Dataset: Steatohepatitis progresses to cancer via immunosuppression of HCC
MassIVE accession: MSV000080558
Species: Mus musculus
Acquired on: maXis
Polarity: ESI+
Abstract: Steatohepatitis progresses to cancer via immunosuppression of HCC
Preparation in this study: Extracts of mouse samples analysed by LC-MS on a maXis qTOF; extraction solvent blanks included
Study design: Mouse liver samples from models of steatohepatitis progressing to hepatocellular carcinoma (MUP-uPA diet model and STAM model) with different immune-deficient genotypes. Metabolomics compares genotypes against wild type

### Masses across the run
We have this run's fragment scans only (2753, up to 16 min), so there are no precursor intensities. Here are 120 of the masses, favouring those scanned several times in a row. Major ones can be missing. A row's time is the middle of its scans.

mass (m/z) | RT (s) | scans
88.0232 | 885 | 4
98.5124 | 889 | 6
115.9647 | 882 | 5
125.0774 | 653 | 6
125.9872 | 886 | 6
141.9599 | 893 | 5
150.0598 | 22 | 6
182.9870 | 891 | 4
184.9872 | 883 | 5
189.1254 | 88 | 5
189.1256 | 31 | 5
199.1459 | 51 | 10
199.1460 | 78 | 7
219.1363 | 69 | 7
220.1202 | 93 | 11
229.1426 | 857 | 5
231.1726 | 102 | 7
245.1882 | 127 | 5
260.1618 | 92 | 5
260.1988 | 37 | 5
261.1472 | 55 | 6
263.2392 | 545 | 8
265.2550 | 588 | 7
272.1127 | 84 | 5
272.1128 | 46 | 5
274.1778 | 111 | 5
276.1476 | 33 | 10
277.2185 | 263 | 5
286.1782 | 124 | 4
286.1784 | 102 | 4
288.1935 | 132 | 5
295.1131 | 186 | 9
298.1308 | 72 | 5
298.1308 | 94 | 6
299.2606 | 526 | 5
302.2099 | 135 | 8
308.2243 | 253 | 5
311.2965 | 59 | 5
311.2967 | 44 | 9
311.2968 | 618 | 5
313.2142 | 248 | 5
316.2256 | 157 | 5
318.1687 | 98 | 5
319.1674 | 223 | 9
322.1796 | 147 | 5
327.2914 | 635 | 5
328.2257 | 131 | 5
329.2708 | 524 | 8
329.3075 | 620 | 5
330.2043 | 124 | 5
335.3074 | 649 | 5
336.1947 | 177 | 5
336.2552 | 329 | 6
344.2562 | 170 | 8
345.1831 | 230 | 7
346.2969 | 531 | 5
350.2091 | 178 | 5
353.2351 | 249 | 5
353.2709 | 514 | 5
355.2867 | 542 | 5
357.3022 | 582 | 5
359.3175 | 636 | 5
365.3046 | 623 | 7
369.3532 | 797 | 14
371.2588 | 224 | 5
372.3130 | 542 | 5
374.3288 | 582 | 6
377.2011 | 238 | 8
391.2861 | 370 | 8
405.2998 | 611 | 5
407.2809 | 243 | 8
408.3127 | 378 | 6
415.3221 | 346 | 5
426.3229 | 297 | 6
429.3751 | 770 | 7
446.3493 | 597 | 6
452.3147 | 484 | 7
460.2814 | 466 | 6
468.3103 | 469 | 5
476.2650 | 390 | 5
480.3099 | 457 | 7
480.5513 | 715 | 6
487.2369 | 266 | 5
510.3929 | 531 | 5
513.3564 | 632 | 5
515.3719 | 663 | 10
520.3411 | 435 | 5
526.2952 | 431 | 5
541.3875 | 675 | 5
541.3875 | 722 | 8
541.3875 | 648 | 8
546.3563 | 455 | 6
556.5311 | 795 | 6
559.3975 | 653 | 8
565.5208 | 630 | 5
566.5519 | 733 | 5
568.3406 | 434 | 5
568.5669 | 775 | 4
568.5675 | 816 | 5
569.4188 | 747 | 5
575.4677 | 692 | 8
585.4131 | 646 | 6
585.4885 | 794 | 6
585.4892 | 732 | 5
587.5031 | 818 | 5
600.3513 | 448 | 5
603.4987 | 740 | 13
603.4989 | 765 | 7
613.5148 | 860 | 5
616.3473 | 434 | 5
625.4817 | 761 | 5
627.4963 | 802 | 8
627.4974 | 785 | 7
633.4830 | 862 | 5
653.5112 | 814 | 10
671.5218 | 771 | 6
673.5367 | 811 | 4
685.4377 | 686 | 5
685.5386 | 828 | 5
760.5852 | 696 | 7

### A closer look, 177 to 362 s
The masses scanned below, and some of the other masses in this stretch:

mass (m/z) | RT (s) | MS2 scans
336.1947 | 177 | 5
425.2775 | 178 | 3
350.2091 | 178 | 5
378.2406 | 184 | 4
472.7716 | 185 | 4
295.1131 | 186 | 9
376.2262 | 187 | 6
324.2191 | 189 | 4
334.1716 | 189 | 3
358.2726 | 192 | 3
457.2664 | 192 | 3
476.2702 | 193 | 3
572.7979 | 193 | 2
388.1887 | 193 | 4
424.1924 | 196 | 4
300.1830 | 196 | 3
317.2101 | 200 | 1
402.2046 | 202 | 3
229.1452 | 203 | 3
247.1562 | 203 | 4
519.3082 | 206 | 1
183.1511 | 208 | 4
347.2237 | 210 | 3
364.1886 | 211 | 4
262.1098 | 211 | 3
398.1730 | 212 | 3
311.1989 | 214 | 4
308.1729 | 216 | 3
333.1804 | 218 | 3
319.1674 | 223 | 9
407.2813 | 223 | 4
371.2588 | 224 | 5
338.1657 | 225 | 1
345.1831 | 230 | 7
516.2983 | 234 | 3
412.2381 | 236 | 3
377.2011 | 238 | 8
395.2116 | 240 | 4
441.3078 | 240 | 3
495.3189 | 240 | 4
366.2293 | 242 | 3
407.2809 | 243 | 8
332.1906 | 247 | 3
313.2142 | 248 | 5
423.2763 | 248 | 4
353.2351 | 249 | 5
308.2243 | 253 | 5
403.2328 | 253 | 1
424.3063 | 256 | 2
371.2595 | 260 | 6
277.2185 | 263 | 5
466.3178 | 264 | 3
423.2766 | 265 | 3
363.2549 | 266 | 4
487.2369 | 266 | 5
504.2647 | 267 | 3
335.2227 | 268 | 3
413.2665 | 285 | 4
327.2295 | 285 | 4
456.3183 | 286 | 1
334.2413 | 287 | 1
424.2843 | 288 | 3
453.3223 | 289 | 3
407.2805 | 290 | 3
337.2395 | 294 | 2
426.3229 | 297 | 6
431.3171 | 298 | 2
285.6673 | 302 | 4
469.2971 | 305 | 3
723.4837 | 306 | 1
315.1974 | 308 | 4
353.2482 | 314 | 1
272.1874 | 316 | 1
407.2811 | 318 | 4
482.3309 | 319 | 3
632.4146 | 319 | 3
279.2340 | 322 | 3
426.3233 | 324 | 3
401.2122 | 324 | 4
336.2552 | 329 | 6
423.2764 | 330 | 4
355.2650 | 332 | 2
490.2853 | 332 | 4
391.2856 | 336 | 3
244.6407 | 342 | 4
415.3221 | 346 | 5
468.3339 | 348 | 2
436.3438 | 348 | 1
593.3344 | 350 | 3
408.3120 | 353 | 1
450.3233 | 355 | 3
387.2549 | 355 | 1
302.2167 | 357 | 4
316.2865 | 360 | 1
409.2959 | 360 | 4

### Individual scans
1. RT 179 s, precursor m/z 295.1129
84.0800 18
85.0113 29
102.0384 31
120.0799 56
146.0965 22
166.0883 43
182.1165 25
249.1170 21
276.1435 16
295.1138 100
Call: Likely formula C14H18N2O3S ([M+H]+, ion C14H19N2O3S+). Class: Carboxylic acids and derivatives. A better scan would help confirm this.
Fragment ions:
m/z 84.0800 C5H10N+
m/z 85.0113 C4H5S+
m/z 102.0384 C4H8NS+ loss of C10H11NO3
m/z 120.0799 C8H10N+ loss of C6H9NO3S
m/z 146.0965 C10H12N+ loss of C4H7NO3S
m/z 166.0883 C9H12NO2+ loss of C5H7NOS
m/z 295.1138 C14H19N2O3S+ precursor

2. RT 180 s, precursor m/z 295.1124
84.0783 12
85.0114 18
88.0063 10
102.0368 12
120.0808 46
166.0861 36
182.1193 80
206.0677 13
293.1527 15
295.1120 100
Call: Likely formula C14H18N2O3S ([M+H]+, ion C14H19N2O3S+). Class: Carboxylic acids and derivatives. A better scan would help confirm this.
Fragment ions:
m/z 85.0114 C4H5S+
m/z 102.0368 C4H8NS+ loss of C10H11NO3
m/z 120.0808 C8H10N+ loss of C6H9NO3S
m/z 166.0861 C9H12NO2+ loss of C5H7NOS
m/z 182.1193 C10H16NO2+ loss of C4H3NOS
m/z 295.1120 C14H19N2O3S+ precursor

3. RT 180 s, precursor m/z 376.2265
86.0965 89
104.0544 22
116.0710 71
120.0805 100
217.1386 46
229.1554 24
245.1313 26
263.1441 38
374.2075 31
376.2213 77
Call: Likely formula C20H29N3O4 ([M+H]+, ion C20H30N3O4+). A better scan would help confirm this.
Fragment ions:
m/z 86.0965 C5H12N+
m/z 116.0710 C5H10NO2+
m/z 120.0805 C8H10N+
m/z 229.1554 C11H21N2O3+ loss of C9H9NO
m/z 245.1313 C14H17N2O2+ loss of C6H13NO2
m/z 263.1441 C19H19O+
m/z 376.2213 C20H30N3O4+ precursor
Structure candidates for C20H29N3O4 [M+H]+, most likely first:
Phe-Pro-Ile, CCC(C)C(NC(=O)C1CCCN1C(=O)C(N)Cc1ccccc1)C(=O)O 0.16
Pro-Phe-Ile, CCC(C)C(NC(=O)C(Cc1ccccc1)NC(=O)C1CCCN1)C(=O)O 0.04
not listed 0.80

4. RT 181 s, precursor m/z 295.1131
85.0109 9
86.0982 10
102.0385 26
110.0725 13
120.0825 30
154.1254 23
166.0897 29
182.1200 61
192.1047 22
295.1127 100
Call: Likely formula C14H18N2O3S ([M+H]+, ion C14H19N2O3S+). Class: Carboxylic acids and derivatives. A better scan would help confirm this.
Fragment ions:
m/z 85.0109 C4H5S+
m/z 86.0982 C5H12N+
m/z 102.0385 C4H8NS+ loss of C10H11NO3
m/z 120.0825 C8H10N+ loss of C6H9NO3S
m/z 182.1200 C10H16NO2+ loss of C4H3NOS
m/z 295.1127 C14H19N2O3S+ precursor

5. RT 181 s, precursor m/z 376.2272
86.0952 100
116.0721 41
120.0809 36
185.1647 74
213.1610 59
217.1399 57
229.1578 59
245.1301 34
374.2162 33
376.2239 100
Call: Likely formula C20H29N3O4 ([M+H]+, ion C20H30N3O4+). A better scan would help confirm this.
Fragment ions:
m/z 116.0721 C5H10NO2+
m/z 120.0809 C8H10N+
m/z 185.1647 C10H21N2O+ loss of C10H9NO3
m/z 213.1610 C11H21N2O2+ loss of C9H9NO2
m/z 245.1301 C14H17N2O2+ loss of C6H13NO2
m/z 376.2239 C20H30N3O4+ precursor
Structure candidates for C20H29N3O4 [M+H]+, most likely first:
Phe-Pro-Ile, CCC(C)C(NC(=O)C1CCCN1C(=O)C(N)Cc1ccccc1)C(=O)O 0.10
Leu-Pro-Phe, CC(C)CC(N)C(=O)N1CCCC1C(=O)NC(Cc1ccccc1)C(=O)O 0.05
Ile-Phe-Pro, CCC(C)C(N)C(=O)NC(Cc1ccccc1)C(=O)N1CCCC1C(=O)O 0.04
Leu-Phe-Pro, CC(C)CC(N)C(=O)NC(Cc1ccccc1)C(=O)N1CCCC1C(=O)O 0.04
not listed 0.77

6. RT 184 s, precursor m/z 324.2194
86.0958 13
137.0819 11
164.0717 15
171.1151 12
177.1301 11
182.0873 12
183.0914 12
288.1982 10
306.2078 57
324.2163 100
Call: Ion formula probably C18H30NO4+.
Fragment ions:
m/z 86.0958 C5H12N+
m/z 137.0819 C5H13O4+ loss of C13H17N
m/z 164.0717 C9H10NO2+ loss of C9H20O2
m/z 177.1301 C12H17O+ loss of C6H13NO3
m/z 288.1982 C18H26NO2+ loss of 2 H2O
m/z 306.2078 C18H28NO3+ loss of H2O
m/z 324.2163 C18H30NO4+ precursor

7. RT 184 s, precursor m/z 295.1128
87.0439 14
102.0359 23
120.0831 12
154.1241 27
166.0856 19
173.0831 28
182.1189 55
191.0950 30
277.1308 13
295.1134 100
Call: Likely formula C14H18N2O3S ([M+H]+, ion C14H19N2O3S+). Class: Carboxylic acids and derivatives. A better scan would help confirm this.
Fragment ions:
m/z 87.0439 C4H7O2+
m/z 102.0359 C7H4N+ loss of C7H15NO3S
m/z 120.0831 C8H10N+ loss of C6H9NO3S
m/z 154.1241 C9H16NO+ loss of C5H3NO2S
m/z 166.0856 C9H12NO2+ loss of C5H7NOS
m/z 182.1189 C10H16NO2+ loss of C4H3NOS
m/z 295.1134 C14H19N2O3S+ precursor

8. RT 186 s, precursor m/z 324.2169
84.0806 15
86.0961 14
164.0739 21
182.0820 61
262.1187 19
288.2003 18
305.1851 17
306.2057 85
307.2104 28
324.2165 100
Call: Ion formula probably C18H30NO4+. A better scan would help confirm this.
Fragment ions:
m/z 84.0806 C5H10N+
m/z 86.0961 C5H12N+
m/z 182.0820 C9H12NO3+ loss of C9H18O
m/z 288.2003 C18H26NO2+ loss of 2 H2O
m/z 306.2057 C18H28NO3+ loss of H2O
m/z 324.2165 C18H30NO4+ precursor

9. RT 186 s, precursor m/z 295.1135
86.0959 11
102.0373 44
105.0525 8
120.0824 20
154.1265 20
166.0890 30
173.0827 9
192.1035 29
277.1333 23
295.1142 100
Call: Ion formula probably C14H19N2O3S+. A better scan would help confirm this.
Fragment ions:
m/z 86.0959 C5H12N+
m/z 102.0373 C4H8NS+ loss of C10H11NO3
m/z 120.0824 C8H10N+ loss of C6H9NO3S
m/z 192.1035 C11H14NO2+ loss of C3H5NOS
m/z 295.1142 C14H19N2O3S+ precursor

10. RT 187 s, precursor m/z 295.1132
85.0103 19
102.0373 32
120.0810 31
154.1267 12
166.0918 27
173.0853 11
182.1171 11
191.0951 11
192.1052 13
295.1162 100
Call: Ion formula probably C14H19N2O3S+. A better scan would help confirm this.
Fragment ions:
m/z 85.0103 C4H5S+
m/z 102.0373 C4H8NS+ loss of C10H11NO3
m/z 120.0810 C8H10N+ loss of C6H9NO3S
m/z 182.1171 C10H16NO2+ loss of C4H3NOS
m/z 295.1162 C14H19N2O3S+ precursor

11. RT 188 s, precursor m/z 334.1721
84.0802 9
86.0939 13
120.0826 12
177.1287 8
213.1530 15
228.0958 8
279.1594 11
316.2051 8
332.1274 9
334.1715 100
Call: Ion formula probably C15H28NO5S+. A better scan would help confirm this.

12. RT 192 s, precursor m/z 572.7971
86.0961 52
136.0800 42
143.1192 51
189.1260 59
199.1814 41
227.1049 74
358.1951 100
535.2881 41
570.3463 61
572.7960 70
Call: Low-mass fragments fit 86.0961 C5H12N+.

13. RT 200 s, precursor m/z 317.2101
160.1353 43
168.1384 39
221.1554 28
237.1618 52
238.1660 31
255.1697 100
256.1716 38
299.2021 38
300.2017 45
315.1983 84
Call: Mass differences fit H2O to 299.2021.

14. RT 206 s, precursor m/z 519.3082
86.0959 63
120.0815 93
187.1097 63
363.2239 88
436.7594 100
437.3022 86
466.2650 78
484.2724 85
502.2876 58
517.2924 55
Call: Mass differences fit H2O + NH3 to 484.2724. Low-mass fragments fit 86.0959 C5H12N+. Often a marker: 86.0959 (leucine or isoleucine immonium); isomers are possible.

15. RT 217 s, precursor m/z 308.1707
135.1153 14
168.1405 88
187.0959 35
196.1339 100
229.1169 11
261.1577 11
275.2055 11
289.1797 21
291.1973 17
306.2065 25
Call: No confident match or formula.

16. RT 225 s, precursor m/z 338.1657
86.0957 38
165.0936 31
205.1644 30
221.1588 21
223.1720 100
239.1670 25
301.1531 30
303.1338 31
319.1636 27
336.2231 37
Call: Ion formula probably C14H28NO6S+. Another ion of the same compound would help confirm this.

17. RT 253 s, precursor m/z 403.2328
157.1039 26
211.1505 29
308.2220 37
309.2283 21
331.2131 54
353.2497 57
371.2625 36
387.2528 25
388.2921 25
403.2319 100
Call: Likely formula C18H36O8 ([M+Na]+, ion C18H36NaO8+). Another ion of the same compound would help confirm this.
Fragment ions:
m/z 211.1505 C16H19+
m/z 309.2283 C15H33O6+ loss of C3H3NaO2
m/z 403.2319 C18H36NaO8+ precursor

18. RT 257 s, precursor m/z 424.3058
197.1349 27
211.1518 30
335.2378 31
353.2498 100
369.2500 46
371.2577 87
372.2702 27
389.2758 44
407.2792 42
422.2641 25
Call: Ion formula probably C24H42NO5+. Class: Steroids and steroid derivatives.
Fragment ions:
m/z 197.1349 C15H17+
m/z 335.2378 C24H31O+
m/z 353.2498 C24H33O2+
m/z 371.2577 C24H35O3+ loss of 2 H2O + NH3
m/z 407.2792 C24H39O5+ loss of NH3

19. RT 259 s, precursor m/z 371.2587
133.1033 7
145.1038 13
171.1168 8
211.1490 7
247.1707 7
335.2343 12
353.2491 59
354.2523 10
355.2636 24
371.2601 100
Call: Ion formula C24H35O3+; adduct and structure open. Class: Steroids and steroid derivatives. May be an in-source fragment.
Fragment ions:
m/z 133.1033 C10H13+
m/z 171.1168 C13H15+
m/z 211.1490 C16H19+ loss of C8H16O3
m/z 247.1707 C16H23O2+ loss of C8H12O
m/z 353.2491 C24H33O2+ loss of H2O
m/z 371.2601 C24H35O3+ precursor

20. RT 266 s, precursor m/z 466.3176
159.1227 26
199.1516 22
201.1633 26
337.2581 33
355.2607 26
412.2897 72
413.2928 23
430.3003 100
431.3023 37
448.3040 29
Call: Ion formula C26H44NO6+; adduct and structure open. Class: Steroids and steroid derivatives.
Fragment ions:
m/z 201.1633 C15H21+
m/z 412.2897 C26H38NO3+ loss of 3 H2O
m/z 430.3003 C26H40NO4+ loss of 2 H2O
m/z 448.3040 C26H42NO5+ loss of H2O
Structure candidates for C26H43NO6 [M+H]+, most likely first:
glycohyocholic acid, CC(CCC(=O)NCC(=O)O)C1CCC2C3C(O)C(O)C4CC(O)CCC4(C)C3CCC12C 0.19
not listed 0.81

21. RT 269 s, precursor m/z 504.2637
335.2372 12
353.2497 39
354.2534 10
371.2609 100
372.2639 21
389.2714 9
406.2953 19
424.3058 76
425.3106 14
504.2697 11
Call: Ion formula probably C24H42NO8S+. A better scan would help confirm this.
Fragment ions:
m/z 353.2497 C21H37O2S+ loss of C3H5NO6
m/z 371.2609 C21H39O3S+ loss of C3H3NO5
m/z 389.2714 C21H41O4S+ loss of C3HNO4
m/z 406.2953 C24H40NO4+ loss of H2O4S
m/z 424.3058 C24H42NO5+ loss of SO3
m/z 504.2697 C24H42NO8S+ precursor

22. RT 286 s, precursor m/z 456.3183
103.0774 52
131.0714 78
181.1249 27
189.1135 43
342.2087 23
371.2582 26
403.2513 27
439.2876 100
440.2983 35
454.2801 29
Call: Ion formula probably C21H46NO9+. A better scan would help confirm this.

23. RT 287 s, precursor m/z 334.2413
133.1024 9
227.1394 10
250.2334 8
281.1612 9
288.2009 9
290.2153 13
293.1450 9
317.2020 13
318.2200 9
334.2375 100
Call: Ion formula probably C20H32NO3+. A better scan would help confirm this.

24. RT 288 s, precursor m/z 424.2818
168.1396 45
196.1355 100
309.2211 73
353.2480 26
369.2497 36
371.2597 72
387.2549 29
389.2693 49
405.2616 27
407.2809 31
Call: Likely formula C22H37N3O5 ([M+H]+, ion C22H38N3O5+).
Fragment ions:
m/z 168.1396 C10H18NO+
m/z 196.1355 C11H18NO2+
m/z 309.2211 C17H29N2O3+ loss of C5H9NO2

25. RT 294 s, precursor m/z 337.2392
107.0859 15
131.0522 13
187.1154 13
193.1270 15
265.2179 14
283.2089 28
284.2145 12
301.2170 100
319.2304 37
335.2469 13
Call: Ion formula C20H33O4+; adduct and structure open.
Fragment ions:
m/z 107.0859 C8H11+
m/z 265.2179 C17H29O2+ loss of C3H4O2
m/z 283.2089 C20H27O+ loss of 3 H2O
m/z 301.2170 C20H29O2+ loss of 2 H2O
m/z 319.2304 C20H31O3+ loss of H2O

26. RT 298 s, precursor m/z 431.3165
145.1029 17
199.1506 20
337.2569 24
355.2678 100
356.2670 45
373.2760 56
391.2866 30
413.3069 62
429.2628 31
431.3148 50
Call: Ion formula C27H43O4+; adduct and structure open.
Fragment ions:
m/z 145.1029 C11H13+
m/z 199.1506 C15H19+
m/z 337.2569 C24H33O+
m/z 355.2678 C24H35O2+ loss of C3H8O2
m/z 373.2760 C24H37O3+ loss of C3H6O
m/z 391.2866 C24H39O4+ loss of C3H4
m/z 413.3069 C27H41O3+ loss of H2O
m/z 431.3148 C27H43O4+ precursor

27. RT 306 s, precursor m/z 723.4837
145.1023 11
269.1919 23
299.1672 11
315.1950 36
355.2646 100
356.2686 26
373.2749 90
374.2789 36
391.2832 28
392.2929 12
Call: Low-mass fragments fit 145.1023 C11H13+. Candidate ion formulas, none certain: C42H68NaO8+ 0.13.

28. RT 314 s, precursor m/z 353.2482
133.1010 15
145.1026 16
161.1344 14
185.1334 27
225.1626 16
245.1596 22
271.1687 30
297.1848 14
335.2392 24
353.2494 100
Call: Ion formula C24H33O2+; adduct and structure open. May be an in-source fragment.
Fragment ions:
m/z 133.1010 C10H13+
m/z 145.1026 C11H13+
m/z 161.1344 C12H17+ loss of C12H16O2
m/z 185.1334 C14H17+ loss of C10H16O2
m/z 271.1687 C18H23O2+ loss of C6H10
m/z 297.1848 C20H25O2+ loss of C4H8
m/z 335.2392 C24H31O+ loss of H2O
m/z 353.2494 C24H33O2+ precursor

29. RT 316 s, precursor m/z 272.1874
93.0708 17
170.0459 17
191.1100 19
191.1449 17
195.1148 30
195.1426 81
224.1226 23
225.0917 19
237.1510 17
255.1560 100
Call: Ion formula probably C14H26NO4+. A better scan would help confirm this. Some main peaks are unassigned, so the spectrum may be mixed.

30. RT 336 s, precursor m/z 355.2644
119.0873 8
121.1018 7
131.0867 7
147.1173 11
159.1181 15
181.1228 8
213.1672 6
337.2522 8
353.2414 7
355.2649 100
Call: Ion formula C24H35O2+; adduct and structure open. Class: Steroids and steroid derivatives. May be an in-source fragment.
Fragment ions:
m/z 119.0873 C9H11+
m/z 121.1018 C9H13+
m/z 131.0867 C10H11+
m/z 147.1173 C11H15+
m/z 159.1181 C12H15+ loss of C12H20O2
m/z 181.1228 C11H17O2+ loss of C13H18
m/z 213.1672 C16H21+ loss of C8H14O2
m/z 337.2522 C24H33O+ loss of H2O
m/z 355.2649 C24H35O2+ precursor

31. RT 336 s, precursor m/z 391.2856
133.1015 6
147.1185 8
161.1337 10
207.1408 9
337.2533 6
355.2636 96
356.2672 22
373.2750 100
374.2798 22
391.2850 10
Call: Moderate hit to cholic acid, CC(CCC(=O)O)C1CCC2C3C(O)CC4CC(O)CCC4(C)C3CC(O)C12C; C24H40O5 as [M+H-H2O]+. The formula is firmer than the structure. Compound class: Lipids and lipid-like molecules > Steroids and steroid derivatives.
Fragment ions:
m/z 133.1015 C10H13+
m/z 147.1185 C11H15+
m/z 161.1337 C12H17+
m/z 207.1408 C13H19O2+ loss of C11H20O2
m/z 337.2533 C24H33O+ loss of 3 H2O
m/z 355.2636 C24H35O2+ loss of 2 H2O
m/z 373.2750 C24H37O3+ loss of H2O
m/z 391.2850 C24H39O4+ precursor

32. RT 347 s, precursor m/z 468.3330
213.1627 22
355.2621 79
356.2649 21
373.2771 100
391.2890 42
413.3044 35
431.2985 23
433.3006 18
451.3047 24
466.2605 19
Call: Ion formula C26H46NO6+; adduct and structure open.
Fragment ions:
m/z 355.2621 C24H35O2+
m/z 373.2771 C24H37O3+
m/z 391.2890 C24H39O4+ loss of C2H7NO2
m/z 433.3006 C26H41O5+ loss of H2O + NH3
m/z 451.3047 C26H43O6+ loss of NH3

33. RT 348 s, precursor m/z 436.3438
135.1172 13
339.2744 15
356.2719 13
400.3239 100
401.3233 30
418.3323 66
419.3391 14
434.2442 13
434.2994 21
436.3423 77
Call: Likely formula C26H45NO4 ([M+H]+, ion C26H46NO4+).
Fragment ions:
m/z 135.1172 C10H15+
m/z 400.3239 C26H42NO2+ loss of 2 H2O
m/z 418.3323 C26H44NO3+ loss of H2O
m/z 436.3423 C26H46NO4+ precursor
Structure candidates for C26H45NO4 [M+H]+, most likely first:
CON(C)C(=O)CCC(C)C1CCC2C3CC(O)C4CC(O)CCC4(C)C3CCC12C 0.08
CC(CCC(=O)NCCO)C1CCC2C3CC(O)C4CC(O)CCC4(C)C3CCC12C (in silico) 0.08
CCOC(=O)NCCC(C)C1CCC2C3C(O)CC4CC(O)CCC4(C)C3CCC12C 0.04
CON(C)C(=O)CCC(C)C1CCC2C3CCC4CC(O)CC(O)C4(C)C3CCC12C 0.03
not listed 0.77

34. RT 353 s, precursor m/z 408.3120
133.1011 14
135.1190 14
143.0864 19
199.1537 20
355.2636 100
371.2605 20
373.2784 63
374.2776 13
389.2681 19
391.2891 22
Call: Ion formula C24H42NO4+; adduct and structure open. Class: Steroids and steroid derivatives.
Fragment ions:
m/z 133.1011 C10H13+
m/z 135.1190 C10H15+
m/z 143.0864 C11H11+
m/z 355.2636 C24H35O2+ loss of 2 H2O + NH3
m/z 373.2784 C24H37O3+ loss of H2O + NH3
m/z 391.2891 C24H39O4+ loss of NH3
Structure candidates for C24H38O4 [M+NH4]+, most likely first:
3a,7k-chenodeoxy-cholic-acid, CC(CCC(=O)O)C1CCC2C3C(=O)CC4CC(O)CCC4(C)C3CCC12C 0.13
7alpha-hydroxy-3-oxo-5beta-cholan-24-oate, CC(CCC(=O)O)C1CCC2C3C(O)CC4CC(=O)CCC4(C)C3CCC12C 0.12
not listed 0.75

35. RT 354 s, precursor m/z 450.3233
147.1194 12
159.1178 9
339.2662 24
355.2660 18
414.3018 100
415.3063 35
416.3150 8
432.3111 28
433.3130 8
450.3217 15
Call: [M+H]+ of C26H43NO5. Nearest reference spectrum Glycoursodeoxycholic acid, CC(CCC(=O)NCC(=O)O)C1CCC2C3C(O)CC4CC(O)CCC4(C)C3CCC12C; the fit is partial, so an isomer is as likely. Alternative with the same formula: glycodeoxycholic acid (CC(CCC(=O)NCC(=O)O)C1CCC2C3CCC4CC(O)CCC4(C)C3CC(O)C12C). Class: Steroids and steroid derivatives.
Fragment ions:
m/z 414.3018 C26H40NO3+ loss of 2 H2O
m/z 432.3111 C26H42NO4+ loss of H2O
m/z 450.3217 C26H44NO5+ precursor

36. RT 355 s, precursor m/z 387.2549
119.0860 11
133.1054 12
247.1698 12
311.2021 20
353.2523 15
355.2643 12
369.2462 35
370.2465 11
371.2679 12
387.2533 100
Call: Ion formula C24H35O4+; adduct and structure open.
Fragment ions:
m/z 119.0860 C9H11+
m/z 247.1698 C16H23O2+ loss of C8H12O2
m/z 311.2021 C21H27O2+ loss of C3H8O2
m/z 369.2462 C24H33O3+ loss of H2O
m/z 387.2533 C24H35O4+ precursor

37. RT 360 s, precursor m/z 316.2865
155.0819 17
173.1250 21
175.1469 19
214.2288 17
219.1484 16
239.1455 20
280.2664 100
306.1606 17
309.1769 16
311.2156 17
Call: Ion formula probably C18H38NO3+. Some main peaks are unassigned, so the spectrum may be mixed.

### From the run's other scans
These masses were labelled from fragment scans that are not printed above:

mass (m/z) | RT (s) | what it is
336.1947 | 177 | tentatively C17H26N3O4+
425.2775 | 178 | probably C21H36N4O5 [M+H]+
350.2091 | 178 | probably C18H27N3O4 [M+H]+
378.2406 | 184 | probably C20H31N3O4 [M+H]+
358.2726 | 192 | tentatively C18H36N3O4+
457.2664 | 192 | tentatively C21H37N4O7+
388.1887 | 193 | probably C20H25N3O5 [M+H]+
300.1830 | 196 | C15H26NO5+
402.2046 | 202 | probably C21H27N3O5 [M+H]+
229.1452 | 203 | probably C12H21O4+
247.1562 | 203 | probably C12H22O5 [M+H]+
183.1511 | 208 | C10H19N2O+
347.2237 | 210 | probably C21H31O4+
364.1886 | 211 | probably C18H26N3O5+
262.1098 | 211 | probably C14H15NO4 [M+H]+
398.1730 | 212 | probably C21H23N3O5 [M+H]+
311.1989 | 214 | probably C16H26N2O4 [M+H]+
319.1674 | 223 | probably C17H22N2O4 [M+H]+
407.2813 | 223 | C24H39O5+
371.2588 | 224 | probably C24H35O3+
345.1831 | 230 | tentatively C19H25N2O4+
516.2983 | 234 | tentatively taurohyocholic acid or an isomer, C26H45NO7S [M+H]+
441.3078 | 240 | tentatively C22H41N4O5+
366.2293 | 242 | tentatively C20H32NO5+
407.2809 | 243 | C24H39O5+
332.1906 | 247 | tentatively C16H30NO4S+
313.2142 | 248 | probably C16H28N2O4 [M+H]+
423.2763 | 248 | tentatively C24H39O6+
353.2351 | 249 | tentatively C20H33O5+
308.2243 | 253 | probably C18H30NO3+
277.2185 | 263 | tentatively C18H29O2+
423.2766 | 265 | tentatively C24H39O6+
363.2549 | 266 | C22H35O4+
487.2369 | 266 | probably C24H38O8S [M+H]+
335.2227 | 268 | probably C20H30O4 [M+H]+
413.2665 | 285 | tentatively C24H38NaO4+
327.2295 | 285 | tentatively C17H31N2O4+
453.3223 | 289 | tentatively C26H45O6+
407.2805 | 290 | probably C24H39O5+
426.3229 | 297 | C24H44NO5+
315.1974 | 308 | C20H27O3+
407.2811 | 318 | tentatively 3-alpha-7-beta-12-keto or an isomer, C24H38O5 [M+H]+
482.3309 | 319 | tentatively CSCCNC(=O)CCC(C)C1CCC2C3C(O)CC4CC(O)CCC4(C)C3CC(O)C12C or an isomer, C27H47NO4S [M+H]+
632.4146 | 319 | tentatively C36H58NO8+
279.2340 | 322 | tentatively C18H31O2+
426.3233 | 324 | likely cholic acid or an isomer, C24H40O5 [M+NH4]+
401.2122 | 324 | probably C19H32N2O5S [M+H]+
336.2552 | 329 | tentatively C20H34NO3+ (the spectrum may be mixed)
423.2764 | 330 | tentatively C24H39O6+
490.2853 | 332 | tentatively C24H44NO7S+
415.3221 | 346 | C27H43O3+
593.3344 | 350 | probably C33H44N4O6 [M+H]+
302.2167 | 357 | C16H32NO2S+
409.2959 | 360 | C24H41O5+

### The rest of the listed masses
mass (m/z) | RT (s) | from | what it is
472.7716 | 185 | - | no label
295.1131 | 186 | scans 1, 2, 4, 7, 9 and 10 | probably C14H18N2O3S [M+H]+
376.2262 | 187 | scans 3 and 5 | probably C20H29N3O4 [M+H]+
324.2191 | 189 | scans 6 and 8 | tentatively C18H30NO4+
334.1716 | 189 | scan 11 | tentatively C15H28NO5S+
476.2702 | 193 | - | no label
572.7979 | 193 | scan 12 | no label
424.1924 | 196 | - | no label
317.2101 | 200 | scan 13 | no label
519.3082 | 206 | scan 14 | no label
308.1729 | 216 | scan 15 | no label
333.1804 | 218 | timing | probably [M+Na]+ of the molecule that gives 311.1989 (C16H26N2O4)
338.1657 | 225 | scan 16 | tentatively C14H28NO6S+
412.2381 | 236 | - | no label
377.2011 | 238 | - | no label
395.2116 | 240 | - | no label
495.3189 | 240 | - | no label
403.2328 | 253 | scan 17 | probably C18H36O8 [M+Na]+
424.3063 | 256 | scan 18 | tentatively C24H42NO5+
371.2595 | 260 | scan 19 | C24H35O3+
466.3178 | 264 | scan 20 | C26H44NO6+
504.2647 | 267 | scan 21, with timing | probably [M+NH4]+ of the molecule that gives 487.2369 (C24H38O8S)
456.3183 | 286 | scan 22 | tentatively C21H46NO9+
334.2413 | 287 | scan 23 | tentatively C20H32NO3+
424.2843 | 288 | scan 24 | probably C22H37N3O5 [M+H]+
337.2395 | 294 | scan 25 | C20H33O4+
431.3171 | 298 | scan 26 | C27H43O4+
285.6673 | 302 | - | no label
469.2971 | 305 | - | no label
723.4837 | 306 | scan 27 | no label
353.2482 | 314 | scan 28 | C24H33O2+
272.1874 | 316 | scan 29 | tentatively C14H26NO4+ (the spectrum may be mixed)
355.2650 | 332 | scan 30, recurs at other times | C24H35O2+ (perhaps background, or a peak's tail)
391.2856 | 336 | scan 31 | tentatively cholic acid or an isomer, C24H40O5 [M+H-H2O]+
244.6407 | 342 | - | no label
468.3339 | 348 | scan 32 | C26H46NO6+
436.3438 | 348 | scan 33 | probably C26H45NO4 [M+H]+
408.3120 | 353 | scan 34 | C24H42NO4+
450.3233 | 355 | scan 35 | tentatively Glycoursodeoxycholic acid or an isomer, C26H43NO5 [M+H]+
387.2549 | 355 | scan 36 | C24H35O4+
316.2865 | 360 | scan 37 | tentatively C18H38NO3+ (the spectrum may be mixed)

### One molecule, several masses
- At 214 s, 2 masses probably come from one molecule, C16H26N2O4: 311.1989 [M+H]+ and 333.1804 [M+Na]+.
- At 266 s, 2 masses probably come from one molecule, C24H38O8S: 487.2369 [M+H]+ and 504.2647 [M+NH4]+.